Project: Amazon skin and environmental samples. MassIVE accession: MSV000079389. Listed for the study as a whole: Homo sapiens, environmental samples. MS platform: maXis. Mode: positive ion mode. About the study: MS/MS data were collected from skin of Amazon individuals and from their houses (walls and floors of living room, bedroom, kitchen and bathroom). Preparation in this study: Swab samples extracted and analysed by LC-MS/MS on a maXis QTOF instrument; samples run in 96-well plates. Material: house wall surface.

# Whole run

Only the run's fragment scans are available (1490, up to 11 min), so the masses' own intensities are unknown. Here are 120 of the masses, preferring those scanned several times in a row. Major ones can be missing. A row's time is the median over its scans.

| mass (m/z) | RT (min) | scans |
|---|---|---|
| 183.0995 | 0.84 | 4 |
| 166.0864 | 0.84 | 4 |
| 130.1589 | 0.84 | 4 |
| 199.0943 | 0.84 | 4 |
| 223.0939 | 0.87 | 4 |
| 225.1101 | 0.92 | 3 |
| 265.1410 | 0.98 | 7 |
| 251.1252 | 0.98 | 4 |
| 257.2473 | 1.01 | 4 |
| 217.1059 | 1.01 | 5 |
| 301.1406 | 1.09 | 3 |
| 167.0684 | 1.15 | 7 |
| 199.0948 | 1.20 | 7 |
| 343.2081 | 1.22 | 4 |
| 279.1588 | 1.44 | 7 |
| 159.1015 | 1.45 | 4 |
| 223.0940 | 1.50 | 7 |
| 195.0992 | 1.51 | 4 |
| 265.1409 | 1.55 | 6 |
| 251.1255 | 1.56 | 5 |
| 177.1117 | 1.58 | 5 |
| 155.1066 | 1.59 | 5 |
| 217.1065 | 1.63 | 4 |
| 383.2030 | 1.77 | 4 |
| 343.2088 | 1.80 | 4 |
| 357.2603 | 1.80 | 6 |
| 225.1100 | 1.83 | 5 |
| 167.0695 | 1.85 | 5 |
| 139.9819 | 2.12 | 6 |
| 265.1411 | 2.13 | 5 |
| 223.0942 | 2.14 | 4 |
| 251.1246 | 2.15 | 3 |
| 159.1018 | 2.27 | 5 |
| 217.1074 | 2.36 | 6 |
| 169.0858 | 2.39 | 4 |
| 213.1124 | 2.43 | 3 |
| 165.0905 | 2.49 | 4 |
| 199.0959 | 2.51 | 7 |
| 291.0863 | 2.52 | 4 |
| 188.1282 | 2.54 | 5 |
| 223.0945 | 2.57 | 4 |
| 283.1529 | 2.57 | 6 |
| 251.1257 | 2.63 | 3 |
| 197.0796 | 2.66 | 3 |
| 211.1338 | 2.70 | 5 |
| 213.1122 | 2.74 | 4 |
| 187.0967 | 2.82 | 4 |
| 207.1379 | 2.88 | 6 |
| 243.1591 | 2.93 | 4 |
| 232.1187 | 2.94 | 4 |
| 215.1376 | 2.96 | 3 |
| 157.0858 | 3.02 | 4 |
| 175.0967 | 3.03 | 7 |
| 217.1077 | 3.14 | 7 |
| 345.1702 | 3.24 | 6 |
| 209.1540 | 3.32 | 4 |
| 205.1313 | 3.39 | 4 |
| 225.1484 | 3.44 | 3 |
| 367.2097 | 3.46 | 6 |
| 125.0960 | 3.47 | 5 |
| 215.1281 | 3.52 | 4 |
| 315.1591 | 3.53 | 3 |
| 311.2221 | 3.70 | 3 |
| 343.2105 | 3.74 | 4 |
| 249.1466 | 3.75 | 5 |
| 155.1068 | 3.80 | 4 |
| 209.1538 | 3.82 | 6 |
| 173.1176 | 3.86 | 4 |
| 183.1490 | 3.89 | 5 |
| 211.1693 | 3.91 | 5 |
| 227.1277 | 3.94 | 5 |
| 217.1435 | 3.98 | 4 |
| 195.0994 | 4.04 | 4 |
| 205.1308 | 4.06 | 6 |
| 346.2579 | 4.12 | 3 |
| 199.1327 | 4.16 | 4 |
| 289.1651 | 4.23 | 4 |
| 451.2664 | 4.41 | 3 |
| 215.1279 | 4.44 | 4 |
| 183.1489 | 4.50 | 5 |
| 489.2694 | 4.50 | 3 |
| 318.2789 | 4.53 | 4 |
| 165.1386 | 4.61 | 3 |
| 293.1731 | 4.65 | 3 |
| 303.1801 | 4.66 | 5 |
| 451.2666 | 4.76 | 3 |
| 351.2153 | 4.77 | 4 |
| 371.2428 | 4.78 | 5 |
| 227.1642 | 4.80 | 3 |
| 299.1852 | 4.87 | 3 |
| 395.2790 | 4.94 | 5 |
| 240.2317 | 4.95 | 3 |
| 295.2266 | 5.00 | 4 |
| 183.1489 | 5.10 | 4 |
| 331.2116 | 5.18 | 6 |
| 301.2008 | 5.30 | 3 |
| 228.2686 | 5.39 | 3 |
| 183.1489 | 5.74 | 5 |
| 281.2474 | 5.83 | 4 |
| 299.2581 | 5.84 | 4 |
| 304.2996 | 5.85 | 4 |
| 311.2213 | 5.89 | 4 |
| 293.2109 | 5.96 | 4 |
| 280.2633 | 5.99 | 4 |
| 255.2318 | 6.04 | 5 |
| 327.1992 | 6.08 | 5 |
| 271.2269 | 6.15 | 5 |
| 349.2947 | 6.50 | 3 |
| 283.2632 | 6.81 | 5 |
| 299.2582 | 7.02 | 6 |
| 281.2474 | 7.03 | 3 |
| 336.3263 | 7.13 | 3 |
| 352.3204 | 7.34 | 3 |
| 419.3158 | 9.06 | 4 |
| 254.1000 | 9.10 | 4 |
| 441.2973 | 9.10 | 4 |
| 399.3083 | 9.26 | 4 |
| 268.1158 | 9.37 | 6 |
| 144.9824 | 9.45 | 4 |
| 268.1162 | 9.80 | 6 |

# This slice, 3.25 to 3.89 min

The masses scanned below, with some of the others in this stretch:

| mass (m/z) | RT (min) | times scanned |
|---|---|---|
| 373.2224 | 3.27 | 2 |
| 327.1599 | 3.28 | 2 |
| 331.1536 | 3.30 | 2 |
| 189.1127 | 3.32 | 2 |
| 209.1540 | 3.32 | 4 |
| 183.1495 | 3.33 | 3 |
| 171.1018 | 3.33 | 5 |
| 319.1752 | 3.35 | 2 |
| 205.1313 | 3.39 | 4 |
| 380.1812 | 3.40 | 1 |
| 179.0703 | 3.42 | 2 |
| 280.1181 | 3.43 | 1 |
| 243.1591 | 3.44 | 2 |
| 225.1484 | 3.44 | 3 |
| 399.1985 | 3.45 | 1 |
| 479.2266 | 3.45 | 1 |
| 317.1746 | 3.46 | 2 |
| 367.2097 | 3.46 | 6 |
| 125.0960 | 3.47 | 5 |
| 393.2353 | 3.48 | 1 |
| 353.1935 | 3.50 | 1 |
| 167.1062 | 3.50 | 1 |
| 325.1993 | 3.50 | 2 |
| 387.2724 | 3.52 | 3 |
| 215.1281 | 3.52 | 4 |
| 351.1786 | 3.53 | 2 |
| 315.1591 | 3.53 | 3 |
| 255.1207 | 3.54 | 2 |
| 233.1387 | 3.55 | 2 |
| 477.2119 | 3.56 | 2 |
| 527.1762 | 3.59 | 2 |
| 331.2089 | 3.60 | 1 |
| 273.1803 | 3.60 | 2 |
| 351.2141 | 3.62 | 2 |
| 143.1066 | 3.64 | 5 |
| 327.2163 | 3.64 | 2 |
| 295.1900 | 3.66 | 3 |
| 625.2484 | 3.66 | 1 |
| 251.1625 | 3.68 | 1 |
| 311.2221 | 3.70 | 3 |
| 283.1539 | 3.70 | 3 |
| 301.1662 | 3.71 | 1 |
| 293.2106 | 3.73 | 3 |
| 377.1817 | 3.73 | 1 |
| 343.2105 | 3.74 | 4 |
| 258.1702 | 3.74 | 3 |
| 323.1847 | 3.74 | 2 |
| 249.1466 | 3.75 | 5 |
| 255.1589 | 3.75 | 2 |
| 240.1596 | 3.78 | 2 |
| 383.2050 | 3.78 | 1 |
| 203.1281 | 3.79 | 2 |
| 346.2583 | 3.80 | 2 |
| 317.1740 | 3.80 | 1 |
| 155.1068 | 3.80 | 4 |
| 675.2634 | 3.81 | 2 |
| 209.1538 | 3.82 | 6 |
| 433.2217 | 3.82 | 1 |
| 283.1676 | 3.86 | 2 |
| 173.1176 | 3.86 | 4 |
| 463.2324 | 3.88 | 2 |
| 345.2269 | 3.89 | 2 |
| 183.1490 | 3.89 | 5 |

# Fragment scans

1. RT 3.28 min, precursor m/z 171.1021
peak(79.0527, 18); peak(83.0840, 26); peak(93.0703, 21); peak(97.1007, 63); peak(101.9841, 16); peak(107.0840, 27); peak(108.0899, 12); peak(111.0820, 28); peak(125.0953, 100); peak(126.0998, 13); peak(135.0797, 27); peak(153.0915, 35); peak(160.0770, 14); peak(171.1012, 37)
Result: The ion is C9H15O3+.
Peak formulas, by exact mass:
  93.0703 C7H9+ (loss of C2H6O3)
  97.1007 C7H13+ (loss of C2H2O3)
  125.0953 C8H13O+ (loss of CH2O2)
  135.0797 C9H11O+ (loss of 2 H2O)
  153.0915 C9H13O2+ (loss of H2O)
  171.1012 C9H15O3+ precursor

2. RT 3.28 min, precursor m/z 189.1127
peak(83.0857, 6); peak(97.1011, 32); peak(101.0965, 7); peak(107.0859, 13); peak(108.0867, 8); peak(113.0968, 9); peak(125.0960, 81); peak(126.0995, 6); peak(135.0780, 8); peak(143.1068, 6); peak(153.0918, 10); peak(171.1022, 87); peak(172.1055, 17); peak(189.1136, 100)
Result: Formula C9H16O4, ion [M+H]+. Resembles Azelaic acid (O=C(O)CCCCCCCC(=O)O) but not peak for peak; possibly an isomer. Lipid shorthand: FA 9:1;O2.
Peak formulas, by exact mass:
  83.0857 C6H11+ (loss of C3H6O4)
  97.1011 C7H13+ (loss of C2H4O4)
  101.0965 C6H13O+ (loss of C3H4O3)
  107.0859 C8H11+
  125.0960 C8H13O+ (loss of CH2O2 + H2O)
  143.1068 C8H15O2+ (loss of CH2O2)
  153.0918 C9H13O2+ (loss of 2 H2O)
  171.1022 C9H15O3+ (loss of H2O)
  189.1136 C9H17O4+ precursor

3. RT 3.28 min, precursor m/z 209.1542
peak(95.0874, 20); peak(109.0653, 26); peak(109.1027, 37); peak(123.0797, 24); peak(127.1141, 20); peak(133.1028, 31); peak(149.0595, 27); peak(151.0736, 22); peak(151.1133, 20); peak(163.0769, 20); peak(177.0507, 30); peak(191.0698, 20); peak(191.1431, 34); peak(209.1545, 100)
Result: The ion is C13H21O2+.

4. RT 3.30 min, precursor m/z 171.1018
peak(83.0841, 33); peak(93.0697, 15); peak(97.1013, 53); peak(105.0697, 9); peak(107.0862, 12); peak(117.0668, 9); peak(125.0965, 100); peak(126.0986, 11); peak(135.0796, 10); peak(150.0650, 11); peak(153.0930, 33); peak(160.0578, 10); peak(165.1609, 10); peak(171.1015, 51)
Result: The ion is C9H15O3+.
Peak formulas, by exact mass:
  93.0697 C7H9+ (loss of C2H6O3)
  97.1013 C7H13+ (loss of C2H2O3)
  105.0697 C8H9+
  107.0862 C8H11+ (loss of CH2O2 + H2O)
  125.0965 C8H13O+ (loss of CH2O2)
  135.0796 C9H11O+ (loss of 2 H2O)
  171.1015 C9H15O3+ precursor

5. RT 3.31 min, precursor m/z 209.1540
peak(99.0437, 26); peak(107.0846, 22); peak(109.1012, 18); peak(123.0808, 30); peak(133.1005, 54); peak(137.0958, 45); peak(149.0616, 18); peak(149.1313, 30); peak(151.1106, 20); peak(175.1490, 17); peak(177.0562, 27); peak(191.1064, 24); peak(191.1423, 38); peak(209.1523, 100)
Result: The ion is C13H21O2+.

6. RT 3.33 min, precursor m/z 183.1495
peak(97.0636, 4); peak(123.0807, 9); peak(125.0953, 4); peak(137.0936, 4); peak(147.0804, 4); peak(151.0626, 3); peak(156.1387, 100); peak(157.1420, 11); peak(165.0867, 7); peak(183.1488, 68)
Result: Likely formula C10H18N2O ([M+H]+, ion C10H19N2O+). A better scan would help confirm this.
Peak formulas, by exact mass:
  123.0807 C8H11O+ (loss of C2H8N2)
  156.1387 C9H18NO+ (loss of HCN)
  183.1488 C10H19N2O+ precursor

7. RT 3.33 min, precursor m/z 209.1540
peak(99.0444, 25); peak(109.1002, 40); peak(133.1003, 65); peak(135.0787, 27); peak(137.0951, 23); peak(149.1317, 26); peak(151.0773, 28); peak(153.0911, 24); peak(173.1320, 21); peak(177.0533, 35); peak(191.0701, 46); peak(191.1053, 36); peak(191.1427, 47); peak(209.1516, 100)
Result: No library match. Formula: undetermined. Neutral losses: H2O to 191.1427, 2 H2O to 173.1320, C4H8 to 153.0911, C2H4O2 to 149.1317. Low-mass fragments fit 99.0444 C5H7O2+.

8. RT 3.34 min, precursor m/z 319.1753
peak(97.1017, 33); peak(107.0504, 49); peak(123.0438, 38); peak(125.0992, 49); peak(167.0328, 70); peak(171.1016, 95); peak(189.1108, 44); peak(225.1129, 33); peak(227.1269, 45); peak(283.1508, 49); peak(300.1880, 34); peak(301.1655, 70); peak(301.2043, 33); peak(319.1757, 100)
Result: Best ion formula, uncertain: C15H27O7+.

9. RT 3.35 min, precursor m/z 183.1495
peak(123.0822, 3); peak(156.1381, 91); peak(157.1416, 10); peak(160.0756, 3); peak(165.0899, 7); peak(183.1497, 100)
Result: Likely formula C10H18N2O ([M+H]+, ion C10H19N2O+). A better scan would help confirm this.
Peak formulas, by exact mass:
  156.1381 C9H18NO+ (loss of HCN)
  183.1497 C10H19N2O+ precursor

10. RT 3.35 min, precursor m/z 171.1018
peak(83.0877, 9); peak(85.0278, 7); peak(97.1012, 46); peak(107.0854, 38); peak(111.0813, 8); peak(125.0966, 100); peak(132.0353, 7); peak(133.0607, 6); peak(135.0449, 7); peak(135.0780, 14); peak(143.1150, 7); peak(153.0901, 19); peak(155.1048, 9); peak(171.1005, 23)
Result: The ion is C9H15O3+.
Peak formulas, by exact mass:
  85.0278 C4H5O2+ (loss of C5H10O)
  97.1012 C7H13+ (loss of C2H2O3)
  107.0854 C8H11+ (loss of CH2O2 + H2O)
  111.0813 C7H11O+ (loss of C2H4O2)
  125.0966 C8H13O+ (loss of CH2O2)
  153.0901 C9H13O2+ (loss of H2O)
  171.1005 C9H15O3+ precursor

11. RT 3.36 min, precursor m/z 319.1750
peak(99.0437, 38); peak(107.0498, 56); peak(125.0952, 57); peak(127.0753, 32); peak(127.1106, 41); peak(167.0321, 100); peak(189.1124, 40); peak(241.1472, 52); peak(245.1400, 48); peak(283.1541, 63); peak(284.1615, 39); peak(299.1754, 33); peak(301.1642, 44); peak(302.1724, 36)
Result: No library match. Formula: undetermined. Neutral losses: H2O to 301.1642, 2 H2O to 283.1541. Low-mass fragments fit 107.0498 C7H7O+.

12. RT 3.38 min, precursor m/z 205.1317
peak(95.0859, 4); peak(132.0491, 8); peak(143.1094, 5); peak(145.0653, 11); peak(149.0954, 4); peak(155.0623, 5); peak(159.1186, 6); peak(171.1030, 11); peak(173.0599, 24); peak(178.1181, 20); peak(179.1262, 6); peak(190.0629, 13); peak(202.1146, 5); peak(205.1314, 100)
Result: Elutes with scan 6, and together they fit one molecule, C10H18N2O, as [M+H]+ there and [M+Na]+ here. So this ion is probably C10H18N2NaO+.

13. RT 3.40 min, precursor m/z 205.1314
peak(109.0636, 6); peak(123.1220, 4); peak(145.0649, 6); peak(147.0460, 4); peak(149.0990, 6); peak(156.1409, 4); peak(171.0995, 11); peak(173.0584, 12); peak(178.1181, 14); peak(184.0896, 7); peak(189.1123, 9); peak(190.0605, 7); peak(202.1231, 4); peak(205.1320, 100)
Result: Comes out with scan 6, and together they fit one molecule, C10H18N2O, as [M+H]+ there and [M+Na]+ here. The ion is then C10H18N2NaO+.

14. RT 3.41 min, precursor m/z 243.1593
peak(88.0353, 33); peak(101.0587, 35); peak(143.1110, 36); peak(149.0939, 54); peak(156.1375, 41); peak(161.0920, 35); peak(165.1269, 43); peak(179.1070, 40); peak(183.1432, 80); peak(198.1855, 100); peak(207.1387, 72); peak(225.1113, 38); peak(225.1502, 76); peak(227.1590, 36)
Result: Best ion formula, uncertain: C13H23O4+. Much of the strong signal is not assigned to this ion.

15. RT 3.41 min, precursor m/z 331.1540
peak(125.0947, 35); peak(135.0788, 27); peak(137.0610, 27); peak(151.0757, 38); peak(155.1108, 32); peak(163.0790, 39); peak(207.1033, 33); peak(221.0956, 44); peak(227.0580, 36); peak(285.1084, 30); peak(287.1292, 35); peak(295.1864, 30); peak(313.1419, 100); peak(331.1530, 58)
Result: Likely formula C19H22O5 ([M+H]+, ion C19H23O5+).

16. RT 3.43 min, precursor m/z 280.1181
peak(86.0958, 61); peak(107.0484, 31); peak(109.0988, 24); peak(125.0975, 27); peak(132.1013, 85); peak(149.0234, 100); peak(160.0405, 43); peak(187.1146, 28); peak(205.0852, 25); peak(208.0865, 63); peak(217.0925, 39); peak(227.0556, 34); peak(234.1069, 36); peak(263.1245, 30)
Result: Likely formula C14H17NO5 ([M+H]+, ion C14H18NO5+).

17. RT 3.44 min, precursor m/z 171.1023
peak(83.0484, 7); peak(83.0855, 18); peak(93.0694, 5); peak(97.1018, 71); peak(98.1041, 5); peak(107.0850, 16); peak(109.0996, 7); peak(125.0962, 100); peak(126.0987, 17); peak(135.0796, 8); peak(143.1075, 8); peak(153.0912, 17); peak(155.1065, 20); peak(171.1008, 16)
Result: The ion is C9H15O3+.
Peak formulas, by exact mass:
  83.0484 C5H7O+ (loss of C4H8O2)
  83.0855 C6H11+ (loss of C3H4O3)
  93.0694 C7H9+ (loss of C2H6O3)
  97.1018 C7H13+ (loss of C2H2O3)
  107.0850 C8H11+ (loss of CH2O2 + H2O)
  125.0962 C8H13O+ (loss of CH2O2)
  135.0796 C9H11O+ (loss of 2 H2O)
  143.1075 C8H15O2+ (loss of CO)
  153.0912 C9H13O2+ (loss of H2O)
  171.1008 C9H15O3+ precursor

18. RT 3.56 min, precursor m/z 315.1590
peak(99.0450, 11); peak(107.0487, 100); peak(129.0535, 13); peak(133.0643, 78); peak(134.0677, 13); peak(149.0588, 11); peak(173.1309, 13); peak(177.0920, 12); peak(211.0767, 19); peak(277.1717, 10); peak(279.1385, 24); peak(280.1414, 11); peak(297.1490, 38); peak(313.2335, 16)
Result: The ion is C19H23O4+.
Peak formulas, by exact mass:
  99.0450 C5H7O2+
  107.0487 C7H7O+
  133.0643 C9H9O+ (loss of C10H14O3)
  149.0588 C9H9O2+ (loss of C10H14O2)
  177.0920 C11H13O2+ (loss of C8H10O2)
  211.0767 C14H11O2+ (loss of C5H12O2)
  279.1385 C19H19O2+ (loss of 2 H2O)
  297.1490 C19H21O3+ (loss of H2O)

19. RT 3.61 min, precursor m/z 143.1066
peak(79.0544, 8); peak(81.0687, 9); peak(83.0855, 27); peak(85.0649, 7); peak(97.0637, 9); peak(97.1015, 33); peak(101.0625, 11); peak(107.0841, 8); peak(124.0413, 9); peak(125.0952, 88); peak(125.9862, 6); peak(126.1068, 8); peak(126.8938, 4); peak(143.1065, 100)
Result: Likely formula C8H14O2 ([M+H]+, ion C8H15O2+).
Chance of each structure for C8H14O2 [M+H]+:
  CCCC1CCCC(=O)O1 0.38
  gamma-Octanolactone, CCCCC1CCC(=O)O1 0.12
  other 0.50
Peak formulas, by exact mass:
  79.0544 C6H7+
  83.0855 C6H11+ (loss of C2H4O2)
  85.0649 C5H9O+ (loss of C3H6O)
  97.1015 C7H13+ (loss of CH2O2)
  125.0952 C8H13O+ (loss of H2O)
  143.1065 C8H15O2+ precursor

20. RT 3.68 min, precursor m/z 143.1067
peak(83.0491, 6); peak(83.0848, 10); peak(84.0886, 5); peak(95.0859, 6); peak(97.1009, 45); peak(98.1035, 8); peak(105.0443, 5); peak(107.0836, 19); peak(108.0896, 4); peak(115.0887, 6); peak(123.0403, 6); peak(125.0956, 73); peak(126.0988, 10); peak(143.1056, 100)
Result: Likely formula C8H14O2 ([M+H]+, ion C8H15O2+). Likely class: Lactones.
Chance of each structure for C8H14O2 [M+H]+:
  CCCC1CCCC(=O)O1 0.38
  gamma-Octanolactone, CCCCC1CCC(=O)O1 0.12
  other 0.50
Peak formulas, by exact mass:
  83.0491 C5H7O+ (loss of C3H8O)
  83.0848 C6H11+ (loss of C2H4O2)
  95.0859 C7H11+ (loss of CH4O2)
  97.1009 C7H13+ (loss of CH2O2)
  125.0956 C8H13O+ (loss of H2O)
  143.1056 C8H15O2+ precursor

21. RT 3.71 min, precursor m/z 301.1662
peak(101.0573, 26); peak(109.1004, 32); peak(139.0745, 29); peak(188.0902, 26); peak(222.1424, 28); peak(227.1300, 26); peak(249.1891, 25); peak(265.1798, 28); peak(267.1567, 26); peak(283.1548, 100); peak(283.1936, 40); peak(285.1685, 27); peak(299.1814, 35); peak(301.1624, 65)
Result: Best ion formula, uncertain: C15H25O6+. Another ion of the same compound would help confirm this. Much of the strong signal is not assigned to this ion.

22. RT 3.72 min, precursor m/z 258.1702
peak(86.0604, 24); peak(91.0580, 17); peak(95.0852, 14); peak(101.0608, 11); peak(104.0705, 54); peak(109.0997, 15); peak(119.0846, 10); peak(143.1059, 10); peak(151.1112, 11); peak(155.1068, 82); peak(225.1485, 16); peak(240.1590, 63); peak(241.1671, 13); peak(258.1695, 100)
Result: Likely formula C13H23NO4 ([M+H]+, ion C13H24NO4+).
Chance of each structure for C13H23NO4 [M+H]+:
  CC(=O)CCCCCCC(=O)NCCCC(=O)O (in silico) 0.12
  O=CCCCCCCCC(=O)NCCCC(=O)O (in silico) 0.03
  other 0.85
Peak formulas, by exact mass:
  86.0604 C4H8NO+ (loss of C9H16O3)
  95.0852 C7H11+ (loss of C6H13NO4)
  104.0705 C4H10NO2+ (loss of C9H14O2)
  119.0846 C9H11+
  143.1059 C8H15O2+ (loss of C5H9NO2)
  151.1112 C10H15O+ (loss of C3H9NO3)
  155.1068 C9H15O2+ (loss of C4H9NO2)
  240.1590 C13H22NO3+ (loss of H2O)
  258.1695 C13H24NO4+ precursor

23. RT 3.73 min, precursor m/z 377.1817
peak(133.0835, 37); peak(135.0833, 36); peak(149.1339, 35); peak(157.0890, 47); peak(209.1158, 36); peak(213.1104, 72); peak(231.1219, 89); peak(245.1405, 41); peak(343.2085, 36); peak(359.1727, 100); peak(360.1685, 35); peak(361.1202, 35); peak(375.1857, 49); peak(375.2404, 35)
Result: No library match. Formula candidates: C18H25N4O5+ 0.11. Neutral losses: C5H8O4 to 245.1405, C6H10O4 to 231.1219.

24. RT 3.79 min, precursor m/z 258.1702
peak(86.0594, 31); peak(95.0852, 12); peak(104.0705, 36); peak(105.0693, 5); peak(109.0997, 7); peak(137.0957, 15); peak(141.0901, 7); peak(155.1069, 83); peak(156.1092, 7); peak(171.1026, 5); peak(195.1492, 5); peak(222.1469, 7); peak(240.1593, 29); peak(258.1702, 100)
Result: Likely formula C13H23NO4 ([M+H]+, ion C13H24NO4+).
Peak formulas, by exact mass:
  86.0594 C4H8NO+ (loss of C9H16O3)
  95.0852 C7H11+ (loss of C6H13NO4)
  104.0705 C4H10NO2+ (loss of C9H14O2)
  105.0693 C8H9+
  137.0957 C9H13O+ (loss of C4H11NO3)
  141.0901 C8H13O2+ (loss of C5H11NO2)
  155.1069 C9H15O2+ (loss of C4H9NO2)
  171.1026 C9H15O3+ (loss of C4H9NO)
  240.1593 C13H22NO3+ (loss of H2O)
  258.1702 C13H24NO4+ precursor

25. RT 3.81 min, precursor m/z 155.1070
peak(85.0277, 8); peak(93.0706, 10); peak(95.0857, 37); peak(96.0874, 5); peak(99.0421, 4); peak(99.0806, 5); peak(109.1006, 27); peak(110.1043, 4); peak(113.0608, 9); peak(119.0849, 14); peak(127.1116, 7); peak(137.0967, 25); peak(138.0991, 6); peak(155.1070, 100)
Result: The ion is C9H15O2+.
Peak formulas, by exact mass:
  85.0277 C4H5O2+ (loss of C5H10)
  93.0706 C7H9+ (loss of C2H6O2)
  95.0857 C7H11+ (loss of C2H4O2)
  99.0806 C6H11O+ (loss of C3H4O)
  109.1006 C8H13+ (loss of CH2O2)
  113.0608 C6H9O2+ (loss of C3H6)
  119.0849 C9H11+ (loss of 2 H2O)
  127.1116 C8H15O+ (loss of CO)
  137.0967 C9H13O+ (loss of H2O)
  155.1070 C9H15O2+ precursor

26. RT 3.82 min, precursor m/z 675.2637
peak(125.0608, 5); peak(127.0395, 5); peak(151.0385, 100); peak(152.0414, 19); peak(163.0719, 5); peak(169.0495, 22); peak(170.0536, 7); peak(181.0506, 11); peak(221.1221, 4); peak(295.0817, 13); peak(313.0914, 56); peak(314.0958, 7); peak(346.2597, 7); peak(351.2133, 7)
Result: Likely formula C34H42O14 ([M+H]+, ion C34H43O14+). Likely class: Lignan glycosides.
Chance of each structure for C34H42O14 [M+H]+:
  COc1cc(CC(CO)C(CO)Cc2ccc(OC3OC(COC(=O)c4ccc(O)c(OC)c4)C(O)C(O)C3O)c(OC)c2)ccc1O 0.44
  other 0.56
Peak formulas, by exact mass:
  125.0608 C7H9O2+
  127.0395 C6H7O3+
  151.0385 C8H7O3+
  169.0495 C8H9O4+
  181.0506 C9H9O4+
  295.0817 C14H15O7+
  313.0914 C14H17O8+

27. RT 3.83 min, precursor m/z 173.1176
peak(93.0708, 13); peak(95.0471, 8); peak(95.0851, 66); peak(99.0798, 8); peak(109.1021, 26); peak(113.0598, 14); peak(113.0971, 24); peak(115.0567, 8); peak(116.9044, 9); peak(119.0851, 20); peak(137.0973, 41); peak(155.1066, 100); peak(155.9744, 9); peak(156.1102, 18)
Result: Likely formula C9H16O3 ([M+H]+, ion C9H17O3+).
Chance of each structure for C9H16O3 [M+H]+:
  4-oxononanoic acid, CCCCCC(=O)CCC(=O)O 0.19
  6-(2-hydroxybutyl)oxan-2-one, CCC(O)CC1CCCC(=O)O1 0.06
  other 0.75
Peak formulas, by exact mass:
  93.0708 C7H9+
  95.0851 C7H11+ (loss of C2H6O3)
  99.0798 C6H11O+ (loss of C3H6O2)
  109.1021 C8H13+ (loss of CH2O2 + H2O)
  113.0598 C6H9O2+ (loss of C3H8O)
  113.0971 C7H13O+ (loss of C2H4O2)
  119.0851 C9H11+ (loss of 3 H2O)
  155.1066 C9H15O2+ (loss of H2O)

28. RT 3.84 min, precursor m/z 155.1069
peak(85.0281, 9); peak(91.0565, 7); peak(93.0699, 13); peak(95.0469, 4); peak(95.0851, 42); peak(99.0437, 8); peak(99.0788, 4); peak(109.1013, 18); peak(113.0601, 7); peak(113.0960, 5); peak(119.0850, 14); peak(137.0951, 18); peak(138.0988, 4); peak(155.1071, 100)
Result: Elutes with scan 27, and the two masses fit one molecule, C9H16O3, as [M+H]+ there and [M+H-H2O]+ here. That would make the ion C9H15O2+.
Peak formulas, by exact mass:
  85.0281 C4H5O2+ (loss of C5H10)
  93.0699 C7H9+ (loss of C2H6O2)
  95.0851 C7H11+ (loss of C2H4O2)
  99.0437 C5H7O2+ (loss of C4H8)
  109.1013 C8H13+ (loss of CH2O2)
  113.0601 C6H9O2+ (loss of C3H6)
  113.0960 C7H13O+ (loss of C2H2O)
  119.0850 C9H11+ (loss of 2 H2O)
  137.0951 C9H13O+ (loss of H2O)
  155.1071 C9H15O2+ precursor

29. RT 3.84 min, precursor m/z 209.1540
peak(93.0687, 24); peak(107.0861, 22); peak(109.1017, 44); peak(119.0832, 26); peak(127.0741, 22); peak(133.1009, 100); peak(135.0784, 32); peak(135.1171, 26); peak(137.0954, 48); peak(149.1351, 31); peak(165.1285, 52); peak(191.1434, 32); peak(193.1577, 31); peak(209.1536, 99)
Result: The ion is C13H21O2+.
Peak formulas, by exact mass:
  107.0861 C8H11+ (loss of C5H10O2)
  109.1017 C8H13+ (loss of C5H8O2)
  133.1009 C10H13+ (loss of C3H8O2)
  135.1171 C10H15+ (loss of C3H6O2)
  137.0954 C9H13O+ (loss of C4H8O)
  165.1285 C11H17O+ (loss of C2H4O)
  191.1434 C13H19O+ (loss of H2O)
  209.1536 C13H21O2+ precursor

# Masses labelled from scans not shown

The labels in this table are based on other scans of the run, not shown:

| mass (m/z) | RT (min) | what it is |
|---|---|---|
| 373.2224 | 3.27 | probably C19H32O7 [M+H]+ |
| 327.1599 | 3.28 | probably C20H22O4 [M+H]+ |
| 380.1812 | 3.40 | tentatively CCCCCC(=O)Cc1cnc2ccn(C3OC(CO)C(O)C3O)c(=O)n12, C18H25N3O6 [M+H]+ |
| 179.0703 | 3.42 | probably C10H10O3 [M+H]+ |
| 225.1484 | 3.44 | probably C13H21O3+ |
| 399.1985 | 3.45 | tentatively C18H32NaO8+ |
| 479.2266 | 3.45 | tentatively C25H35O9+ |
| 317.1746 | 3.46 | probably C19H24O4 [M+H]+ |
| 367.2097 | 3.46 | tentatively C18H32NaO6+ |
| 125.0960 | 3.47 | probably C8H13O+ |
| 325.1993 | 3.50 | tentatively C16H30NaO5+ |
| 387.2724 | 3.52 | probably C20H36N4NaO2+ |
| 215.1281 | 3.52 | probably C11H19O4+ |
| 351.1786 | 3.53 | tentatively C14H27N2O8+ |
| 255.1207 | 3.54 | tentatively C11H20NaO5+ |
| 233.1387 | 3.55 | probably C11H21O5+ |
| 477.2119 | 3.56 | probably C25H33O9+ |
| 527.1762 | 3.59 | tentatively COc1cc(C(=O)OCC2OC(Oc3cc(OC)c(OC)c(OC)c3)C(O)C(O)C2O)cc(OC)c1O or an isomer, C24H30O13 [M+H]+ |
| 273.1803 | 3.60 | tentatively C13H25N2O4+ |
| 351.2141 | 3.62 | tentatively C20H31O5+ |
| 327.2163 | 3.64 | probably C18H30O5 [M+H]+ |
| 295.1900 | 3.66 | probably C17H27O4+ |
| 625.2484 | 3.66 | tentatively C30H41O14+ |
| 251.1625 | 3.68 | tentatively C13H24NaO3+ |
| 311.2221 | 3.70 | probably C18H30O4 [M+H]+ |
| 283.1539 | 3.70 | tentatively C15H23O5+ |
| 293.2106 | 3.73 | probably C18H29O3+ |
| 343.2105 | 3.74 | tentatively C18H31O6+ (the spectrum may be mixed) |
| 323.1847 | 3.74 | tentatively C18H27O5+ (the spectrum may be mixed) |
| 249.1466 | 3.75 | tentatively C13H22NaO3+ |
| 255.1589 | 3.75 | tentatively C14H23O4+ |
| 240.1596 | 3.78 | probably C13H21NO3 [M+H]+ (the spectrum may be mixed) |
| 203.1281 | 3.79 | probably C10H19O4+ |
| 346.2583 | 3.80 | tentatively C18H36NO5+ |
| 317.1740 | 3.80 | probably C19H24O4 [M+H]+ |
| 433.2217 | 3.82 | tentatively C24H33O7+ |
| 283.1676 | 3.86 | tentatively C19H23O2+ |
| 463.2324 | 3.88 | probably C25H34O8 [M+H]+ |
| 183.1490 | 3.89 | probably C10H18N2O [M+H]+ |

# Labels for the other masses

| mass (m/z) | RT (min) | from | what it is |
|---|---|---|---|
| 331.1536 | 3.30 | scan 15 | probably C19H22O5 [M+H]+ |
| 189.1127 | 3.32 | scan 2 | tentatively Azelaic acid or an isomer, C9H16O4 [M+H]+ |
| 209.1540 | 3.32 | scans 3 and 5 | probably C13H21O2+ |
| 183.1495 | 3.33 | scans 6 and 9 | probably C10H18N2O [M+H]+ |
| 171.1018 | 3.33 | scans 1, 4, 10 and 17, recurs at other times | C9H15O3+ (perhaps background, or a peak's tail) |
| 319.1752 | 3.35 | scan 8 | tentatively C15H27O7+ |
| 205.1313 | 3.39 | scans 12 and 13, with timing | probably [M+Na]+ of the molecule that gives 183.1495 (C10H18N2O) |
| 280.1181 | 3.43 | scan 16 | probably C14H17NO5 [M+H]+ |
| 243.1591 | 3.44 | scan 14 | tentatively C13H23O4+ (the spectrum may be mixed) |
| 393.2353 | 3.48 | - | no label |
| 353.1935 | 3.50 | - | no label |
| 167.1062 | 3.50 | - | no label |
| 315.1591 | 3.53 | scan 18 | C19H23O4+ |
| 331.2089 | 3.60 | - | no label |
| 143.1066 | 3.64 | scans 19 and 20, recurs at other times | probably C8H14O2 [M+H]+ (perhaps background, or a peak's tail) |
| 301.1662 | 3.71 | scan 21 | tentatively C15H25O6+ (the spectrum may be mixed) |
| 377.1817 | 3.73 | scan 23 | no label |
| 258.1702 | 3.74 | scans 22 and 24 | probably C13H23NO4 [M+H]+ |
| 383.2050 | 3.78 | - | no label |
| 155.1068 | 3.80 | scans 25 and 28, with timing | probably [M+H-H2O]+ of the molecule that gives 173.1176 (C9H16O3) |
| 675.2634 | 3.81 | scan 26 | probably C34H42O14 [M+H]+ |
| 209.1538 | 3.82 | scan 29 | C13H21O2+ |
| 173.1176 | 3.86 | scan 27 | probably C9H16O3 [M+H]+ |
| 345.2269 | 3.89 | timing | probably [2M+H]+ of the molecule that gives 173.1176 (C9H16O3) |

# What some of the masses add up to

- At 3.33 min, 2 masses probably come from one molecule, C10H18N2O: 183.1495 [M+H]+ and 205.1313 [M+Na]+.
- At 3.86 min, 3 masses probably come from one molecule, C9H16O3: 173.1176 [M+H]+, 155.1068 [M+H-H2O]+ and 345.2269 [2M+H]+.